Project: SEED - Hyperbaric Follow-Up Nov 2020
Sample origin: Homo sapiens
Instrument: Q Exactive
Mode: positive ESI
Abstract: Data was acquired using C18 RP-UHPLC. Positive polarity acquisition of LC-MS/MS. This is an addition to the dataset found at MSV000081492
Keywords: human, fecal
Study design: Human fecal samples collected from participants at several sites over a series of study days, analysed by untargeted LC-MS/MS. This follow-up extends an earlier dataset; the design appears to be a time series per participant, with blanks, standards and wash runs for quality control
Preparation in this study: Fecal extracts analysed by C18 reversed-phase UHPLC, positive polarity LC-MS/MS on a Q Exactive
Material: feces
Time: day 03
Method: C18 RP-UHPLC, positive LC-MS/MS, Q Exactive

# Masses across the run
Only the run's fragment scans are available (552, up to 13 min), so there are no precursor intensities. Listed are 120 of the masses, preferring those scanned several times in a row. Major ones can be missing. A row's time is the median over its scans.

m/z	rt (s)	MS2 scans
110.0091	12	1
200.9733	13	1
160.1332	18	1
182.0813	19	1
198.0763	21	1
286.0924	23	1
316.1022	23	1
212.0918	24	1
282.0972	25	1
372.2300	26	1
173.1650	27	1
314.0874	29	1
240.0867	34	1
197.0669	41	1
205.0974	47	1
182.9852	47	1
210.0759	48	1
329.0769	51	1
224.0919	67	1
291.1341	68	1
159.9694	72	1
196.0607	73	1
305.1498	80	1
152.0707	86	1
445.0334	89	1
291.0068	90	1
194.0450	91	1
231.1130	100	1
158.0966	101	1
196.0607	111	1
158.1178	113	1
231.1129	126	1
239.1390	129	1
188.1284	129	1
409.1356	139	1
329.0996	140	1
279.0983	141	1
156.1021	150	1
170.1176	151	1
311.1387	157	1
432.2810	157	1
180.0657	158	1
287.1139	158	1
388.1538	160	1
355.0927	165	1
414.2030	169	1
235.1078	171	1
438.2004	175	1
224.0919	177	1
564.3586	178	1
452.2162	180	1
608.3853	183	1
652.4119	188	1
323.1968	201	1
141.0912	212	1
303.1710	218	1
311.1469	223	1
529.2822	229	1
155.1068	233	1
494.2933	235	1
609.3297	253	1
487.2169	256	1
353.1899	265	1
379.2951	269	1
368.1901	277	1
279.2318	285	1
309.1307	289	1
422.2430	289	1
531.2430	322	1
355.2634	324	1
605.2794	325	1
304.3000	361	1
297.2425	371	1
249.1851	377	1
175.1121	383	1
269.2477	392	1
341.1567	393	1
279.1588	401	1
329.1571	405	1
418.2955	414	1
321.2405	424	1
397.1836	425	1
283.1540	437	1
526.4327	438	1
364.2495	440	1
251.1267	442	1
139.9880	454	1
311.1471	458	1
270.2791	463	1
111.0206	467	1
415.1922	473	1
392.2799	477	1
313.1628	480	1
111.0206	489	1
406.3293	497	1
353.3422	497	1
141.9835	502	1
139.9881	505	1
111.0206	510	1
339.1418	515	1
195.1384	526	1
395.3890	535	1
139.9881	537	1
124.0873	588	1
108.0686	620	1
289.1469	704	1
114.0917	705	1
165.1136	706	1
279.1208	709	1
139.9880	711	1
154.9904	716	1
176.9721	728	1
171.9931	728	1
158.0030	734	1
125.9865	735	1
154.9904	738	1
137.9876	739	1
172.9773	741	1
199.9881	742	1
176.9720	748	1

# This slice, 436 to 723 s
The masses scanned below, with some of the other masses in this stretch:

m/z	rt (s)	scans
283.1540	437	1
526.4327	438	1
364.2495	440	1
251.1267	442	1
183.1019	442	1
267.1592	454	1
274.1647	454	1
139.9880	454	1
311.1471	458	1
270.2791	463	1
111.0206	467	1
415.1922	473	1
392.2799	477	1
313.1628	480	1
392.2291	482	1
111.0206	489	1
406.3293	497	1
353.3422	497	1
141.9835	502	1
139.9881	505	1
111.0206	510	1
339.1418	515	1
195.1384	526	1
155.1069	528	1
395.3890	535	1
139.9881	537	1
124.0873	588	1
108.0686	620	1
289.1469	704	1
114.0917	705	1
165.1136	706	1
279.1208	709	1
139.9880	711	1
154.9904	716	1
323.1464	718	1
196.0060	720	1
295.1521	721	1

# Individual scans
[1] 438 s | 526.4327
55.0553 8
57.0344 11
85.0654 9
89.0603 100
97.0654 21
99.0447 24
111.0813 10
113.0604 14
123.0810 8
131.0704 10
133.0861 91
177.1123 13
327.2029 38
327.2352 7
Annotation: Likely formula C27H56O8 ([M+NH4]+, ion C27H60NO8+). (p = 0.94). Likely class: Organooxygen compounds.
Annotated peaks:
- m/z 327.2029 C14H31O8+ (loss of C13H29N)
- m/z 131.0704 C6H11O3+
- m/z 113.0604 C6H9O2+
- m/z 111.0813 C7H11O+
- m/z 99.0447 C5H7O2+
- m/z 97.0654 C6H9O+
- m/z 85.0654 C5H9O+
- m/z 57.0344 C3H5O+
- m/z 55.0553 C4H7+
Ranked candidates for C27H56O8 [M+NH4]+:
- 19% CCCCCCCCCCCCCOCCOCCOCCOCCOCCOCCOCCO
- 10% CCCCCCCCCCCC(C)OCCOCCOCCOCCOCCOCCOCCO (in silico)
- 71% not listed

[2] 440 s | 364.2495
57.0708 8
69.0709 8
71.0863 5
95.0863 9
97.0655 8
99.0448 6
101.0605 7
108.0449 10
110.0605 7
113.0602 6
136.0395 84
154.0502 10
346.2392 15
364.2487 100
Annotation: [M+H]+ of C21H33NO4; a weak lead is 2-hydroxy-5-(tetradecanoylamino)benzoic acid, CCCCCCCCCCCCCC(=O)Nc1ccc(O)c(C(=O)O)c1 or something close to it. (p = 0.65). Likely class: Benzene and substituted derivatives.
Annotated peaks:
- m/z 364.2487 C21H34NO4+ (precursor)
- m/z 346.2392 C21H32NO3+ (loss of H2O)
- m/z 154.0502 C7H8NO3+
- m/z 136.0395 C7H6NO2+
- m/z 113.0602 C6H9O2+
- m/z 110.0605 C6H8NO+
- m/z 108.0449 C6H6NO+
- m/z 101.0605 C5H9O2+
- m/z 99.0448 C5H7O2+
- m/z 97.0655 C6H9O+
- m/z 95.0863 C7H11+
- m/z 71.0863 C5H11+
- m/z 69.0709 C5H9+
- m/z 57.0708 C4H9+

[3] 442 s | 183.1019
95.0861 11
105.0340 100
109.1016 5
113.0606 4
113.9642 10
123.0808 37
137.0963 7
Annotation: Likely formula C10H14O3 ([M+H]+, ion C10H15O3+). (p = 0.76).
Annotated peaks:
- m/z 137.0963 C9H13O+ (loss of CH2O2)
- m/z 113.0606 C6H9O2+ (loss of C4H6O)
- m/z 109.1016 C8H13+ (loss of C2H2O3)
- m/z 105.0340 C7H5O+
- m/z 95.0861 C7H11+ (loss of C3H4O3)

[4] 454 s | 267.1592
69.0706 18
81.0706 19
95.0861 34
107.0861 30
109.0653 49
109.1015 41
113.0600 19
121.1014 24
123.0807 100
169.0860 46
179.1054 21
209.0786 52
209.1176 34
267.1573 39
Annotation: Ion formula C15H23O4+; adduct and structure open. (p = 1.00).
Annotated peaks:
- m/z 267.1573 C15H23O4+ (precursor)
- m/z 209.1176 C12H17O3+ (loss of C3H6O)
- m/z 169.0860 C9H13O3+ (loss of C6H10O)
- m/z 121.1014 C9H13+ (loss of C6H10O4)
- m/z 113.0600 C6H9O2+ (loss of C9H14O2)
- m/z 109.1015 C8H13+ (loss of C7H10O4)
- m/z 109.0653 C7H9O+ (loss of C8H14O3)
- m/z 107.0861 C8H11+ (loss of C7H12O4)
- m/z 95.0861 C7H11+ (loss of C8H12O4)
- m/z 81.0706 C6H9+ (loss of C9H14O4)
- m/z 69.0706 C5H9+ (loss of C10H14O4)

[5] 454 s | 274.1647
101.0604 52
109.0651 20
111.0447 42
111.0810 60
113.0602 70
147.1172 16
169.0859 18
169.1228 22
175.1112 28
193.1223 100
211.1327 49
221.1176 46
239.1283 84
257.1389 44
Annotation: Ion formula C13H24NO5+; adduct and structure open. (p = 1.00).
Annotated peaks:
- m/z 257.1389 C13H21O5+ (loss of NH3)
- m/z 239.1283 C13H19O4+ (loss of H2O + NH3)
- m/z 221.1176 C13H17O3+ (loss of 2 H2O + NH3)
- m/z 211.1327 C12H19O3+ (loss of CH5NO2)
- m/z 193.1223 C12H17O2+
- m/z 175.1112 C12H15O+
- m/z 169.1228 C10H17O2+ (loss of C3H7NO3)
- m/z 169.0859 C9H13O3+ (loss of C4H11NO2)
- m/z 147.1172 C11H15+
- m/z 113.0602 C6H9O2+ (loss of C7H15NO3)
- m/z 111.0810 C7H11O+ (loss of C6H13NO4)
- m/z 111.0447 C6H7O2+ (loss of C7H17NO3)
- m/z 109.0651 C7H9O+ (loss of C6H15NO4)
- m/z 101.0604 C5H9O2+ (loss of C8H15NO3)

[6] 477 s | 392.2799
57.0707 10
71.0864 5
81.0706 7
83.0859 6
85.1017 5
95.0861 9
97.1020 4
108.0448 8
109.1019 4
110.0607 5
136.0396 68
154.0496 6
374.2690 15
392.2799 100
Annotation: Ion formula C23H38NO4+; adduct and structure open. (p = 1.00). Likely class: Benzene and substituted derivatives.
Annotated peaks:
- m/z 392.2799 C23H38NO4+ (precursor)
- m/z 374.2690 C23H36NO3+ (loss of H2O)
- m/z 154.0496 C7H8NO3+
- m/z 136.0396 C7H6NO2+
- m/z 110.0607 C6H8NO+
- m/z 109.1019 C8H13+
- m/z 108.0448 C6H6NO+
- m/z 97.1020 C7H13+
- m/z 95.0861 C7H11+
- m/z 85.1017 C6H13+
- m/z 83.0859 C6H11+
- m/z 81.0706 C6H9+
- m/z 71.0864 C5H11+
- m/z 57.0707 C4H9+

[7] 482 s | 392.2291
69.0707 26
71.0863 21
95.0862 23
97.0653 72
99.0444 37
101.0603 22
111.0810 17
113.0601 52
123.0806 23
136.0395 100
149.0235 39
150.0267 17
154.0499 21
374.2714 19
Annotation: Fragments with one fitting formula: 154.0499 C7H8NO3+, 113.0601 C6H9O2+, 111.0810 C7H11O+, 101.0603 C5H9O2+, 99.0444 C5H7O2+, 97.0653 C6H9O+, 95.0862 C7H11+.

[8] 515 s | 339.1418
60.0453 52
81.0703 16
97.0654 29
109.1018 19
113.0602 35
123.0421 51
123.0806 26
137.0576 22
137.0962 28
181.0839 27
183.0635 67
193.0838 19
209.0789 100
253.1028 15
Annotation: Tentative composition C15H24NaO7+. (p = 0.55).
Annotated peaks:
- m/z 209.0789 C9H14NaO4+ (loss of C6H10O3)
- m/z 193.0838 C9H14NaO3+ (loss of C6H10O4)
- m/z 183.0635 C7H12NaO4+ (loss of C8H12O3)
- m/z 181.0839 C8H14NaO3+ (loss of C7H10O4)
- m/z 137.0962 C9H13O+
- m/z 137.0576 C6H10NaO2+
- m/z 123.0421 C5H8NaO2+
- m/z 113.0602 C6H9O2+
- m/z 109.1018 C8H13+
- m/z 97.0654 C6H9O+
- m/z 81.0703 C6H9+

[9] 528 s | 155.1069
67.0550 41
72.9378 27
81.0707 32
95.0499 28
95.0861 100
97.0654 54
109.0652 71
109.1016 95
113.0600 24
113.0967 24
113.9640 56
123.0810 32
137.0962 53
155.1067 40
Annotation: Likely formula C9H14O2 ([M+H]+, ion C9H15O2+). (p = 0.91).
Annotated peaks:
- m/z 155.1067 C9H15O2+ (precursor)
- m/z 137.0962 C9H13O+ (loss of H2O)
- m/z 113.0967 C7H13O+ (loss of C2H2O)
- m/z 113.0600 C6H9O2+ (loss of C3H6)
- m/z 109.1016 C8H13+ (loss of CH2O2)
- m/z 109.0652 C7H9O+ (loss of C2H6O)
- m/z 97.0654 C6H9O+ (loss of C3H6O)
- m/z 95.0861 C7H11+ (loss of C2H4O2)
- m/z 95.0499 C6H7O+ (loss of C3H8O)
- m/z 81.0707 C6H9+ (loss of C3H6O2)
- m/z 67.0550 C5H7+ (loss of C4H8O2)
Ranked candidates for C9H14O2 [M+H]+:
- 7% hepta-1,3-dienyl acetate, CCCC=CC=COC(C)=O
- 4% prop-2-enyl hex-3-enoate, C=CCOC(=O)CC=CCC
- 89% not listed

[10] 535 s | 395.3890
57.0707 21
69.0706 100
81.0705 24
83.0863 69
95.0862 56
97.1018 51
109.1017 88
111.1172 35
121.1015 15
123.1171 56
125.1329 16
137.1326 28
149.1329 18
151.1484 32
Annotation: Likely formula C26H50O2 ([M+H]+, ion C26H51O2+). (p = 0.79).
Annotated peaks:
- m/z 151.1484 C11H19+
- m/z 149.1329 C11H17+
- m/z 137.1326 C10H17+
- m/z 125.1329 C9H17+
- m/z 123.1171 C9H15+
- m/z 121.1015 C9H13+
- m/z 111.1172 C8H15+
- m/z 109.1017 C8H13+
- m/z 97.1018 C7H13+
- m/z 95.0862 C7H11+
- m/z 83.0863 C6H11+
- m/z 81.0705 C6H9+
- m/z 69.0706 C5H9+
- m/z 57.0707 C4H9+

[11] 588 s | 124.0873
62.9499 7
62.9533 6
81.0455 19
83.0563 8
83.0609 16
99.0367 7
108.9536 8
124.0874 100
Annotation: Tentative composition C6H10N3+. (p = 0.62).
Annotated peaks:
- m/z 124.0874 C6H10N3+ (precursor)
- m/z 83.0609 C4H7N2+ (loss of C2H3N)
- m/z 81.0455 C4H5N2+ (loss of C2H5N)

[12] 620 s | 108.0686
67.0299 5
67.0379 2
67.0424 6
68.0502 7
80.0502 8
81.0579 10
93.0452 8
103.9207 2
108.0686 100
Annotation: Neutral losses: HCN to 81.0579. Fragments with one fitting formula: 93.0452 C5H5N2+.

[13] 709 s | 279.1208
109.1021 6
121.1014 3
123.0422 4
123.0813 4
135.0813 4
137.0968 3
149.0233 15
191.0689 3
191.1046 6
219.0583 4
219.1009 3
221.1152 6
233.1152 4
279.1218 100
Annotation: Neutral losses: CH2O2 to 233.1152, C2H4O2 to 219.1009. Fragments with one fitting formula: 149.0233 C8H5O3+, 137.0968 C9H13O+, 135.0813 C9H11O+, 121.1014 C9H13+. Commonly read as 149.0233 (phthalate), though other structures fit.

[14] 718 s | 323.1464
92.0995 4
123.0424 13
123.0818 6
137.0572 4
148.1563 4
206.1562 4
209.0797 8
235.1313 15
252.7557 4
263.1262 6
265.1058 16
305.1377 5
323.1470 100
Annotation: Likely formula C15H24O6 ([M+Na]+, ion C15H24NaO6+). (p = 0.91).
Annotated peaks:
- m/z 323.1470 C15H24NaO6+ (precursor)
- m/z 305.1377 C15H22NaO5+ (loss of H2O)
- m/z 265.1058 C12H18NaO5+ (loss of C3H6O)
- m/z 263.1262 C13H20NaO4+ (loss of C2H4O2)
- m/z 235.1313 C12H20NaO3+ (loss of C3H4O3)
- m/z 209.0797 C9H14NaO4+ (loss of C6H10O2)
- m/z 137.0572 C6H10NaO2+ (loss of C9H14O4)
- m/z 123.0424 C5H8NaO2+
Ranked candidates for C15H24O6 [M+Na]+:
- 6% C=CCOC1C(C2COC(C)(C)O2)OC2OC(C)(C)OC21
- 6% C=CCC1(O)C(C2COC(C)(C)O2)OC2OC(C)(C)OC21
- 3% C=CC1(O)C2OC(C)(C)OC2OC1(C)C1COC(C)(C)O1
- 85% not listed

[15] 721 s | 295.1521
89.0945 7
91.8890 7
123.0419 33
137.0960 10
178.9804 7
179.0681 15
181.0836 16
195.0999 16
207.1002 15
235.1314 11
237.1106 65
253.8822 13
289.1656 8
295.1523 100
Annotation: Likely formula C14H24O5 ([M+Na]+, ion C14H24NaO5+). (p = 0.77).
Annotated peaks:
- m/z 295.1523 C14H24NaO5+ (precursor)
- m/z 237.1106 C11H18NaO4+ (loss of C3H6O)
- m/z 235.1314 C12H20NaO3+ (loss of C2H4O2)
- m/z 207.1002 C10H16NaO3+ (loss of C4H8O2)
- m/z 195.0999 C9H16NaO3+ (loss of C5H8O2)
- m/z 181.0836 C8H14NaO3+ (loss of C6H10O2)
- m/z 179.0681 C8H12NaO3+ (loss of C6H12O2)
- m/z 137.0960 C9H13O+ (loss of C5H11NaO4)
- m/z 123.0419 C5H8NaO2+ (loss of C9H16O3)
Ranked candidates for C14H24O5 [M+Na]+:
- 9% CC(CC1COC(C)(C)O1)C1OC(C)(C)OC1C=O
- 5% CC=CC1OC(C)(C)OC1C(O)C1COC(C)(C)O1
- 86% not listed

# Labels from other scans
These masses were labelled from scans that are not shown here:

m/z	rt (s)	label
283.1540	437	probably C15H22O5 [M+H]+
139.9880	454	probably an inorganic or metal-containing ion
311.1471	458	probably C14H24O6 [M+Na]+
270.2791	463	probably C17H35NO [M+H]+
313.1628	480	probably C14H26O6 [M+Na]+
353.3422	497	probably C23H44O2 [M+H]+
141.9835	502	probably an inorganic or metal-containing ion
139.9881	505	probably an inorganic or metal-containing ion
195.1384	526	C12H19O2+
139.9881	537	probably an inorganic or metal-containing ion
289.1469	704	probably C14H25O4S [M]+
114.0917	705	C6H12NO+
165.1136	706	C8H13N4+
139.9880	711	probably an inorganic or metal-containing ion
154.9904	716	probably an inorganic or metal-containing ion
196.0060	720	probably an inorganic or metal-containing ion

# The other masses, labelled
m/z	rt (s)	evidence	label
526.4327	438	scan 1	probably C27H56O8 [M+NH4]+
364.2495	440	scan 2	tentatively 2-hydroxy-5-(tetradecanoylamino)benzoic acid or an isomer, C21H33NO4 [M+H]+
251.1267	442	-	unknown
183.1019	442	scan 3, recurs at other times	probably C10H14O3 [M+H]+ (perhaps background, or a peak's tail)
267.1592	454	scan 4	C15H23O4+
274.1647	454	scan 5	C13H24NO5+
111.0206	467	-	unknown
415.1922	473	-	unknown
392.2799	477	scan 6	C23H38NO4+
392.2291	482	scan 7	unknown
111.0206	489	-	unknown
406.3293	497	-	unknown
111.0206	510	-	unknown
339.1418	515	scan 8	tentatively C15H24NaO7+
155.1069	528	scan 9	probably C9H14O2 [M+H]+
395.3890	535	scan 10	probably C26H50O2 [M+H]+
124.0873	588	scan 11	tentatively C6H10N3+
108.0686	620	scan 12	unknown
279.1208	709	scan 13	unknown
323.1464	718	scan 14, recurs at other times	probably C15H24O6 [M+Na]+ (perhaps background, or a peak's tail)
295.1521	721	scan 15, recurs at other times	probably C14H24O5 [M+Na]+ (perhaps background, or a peak's tail)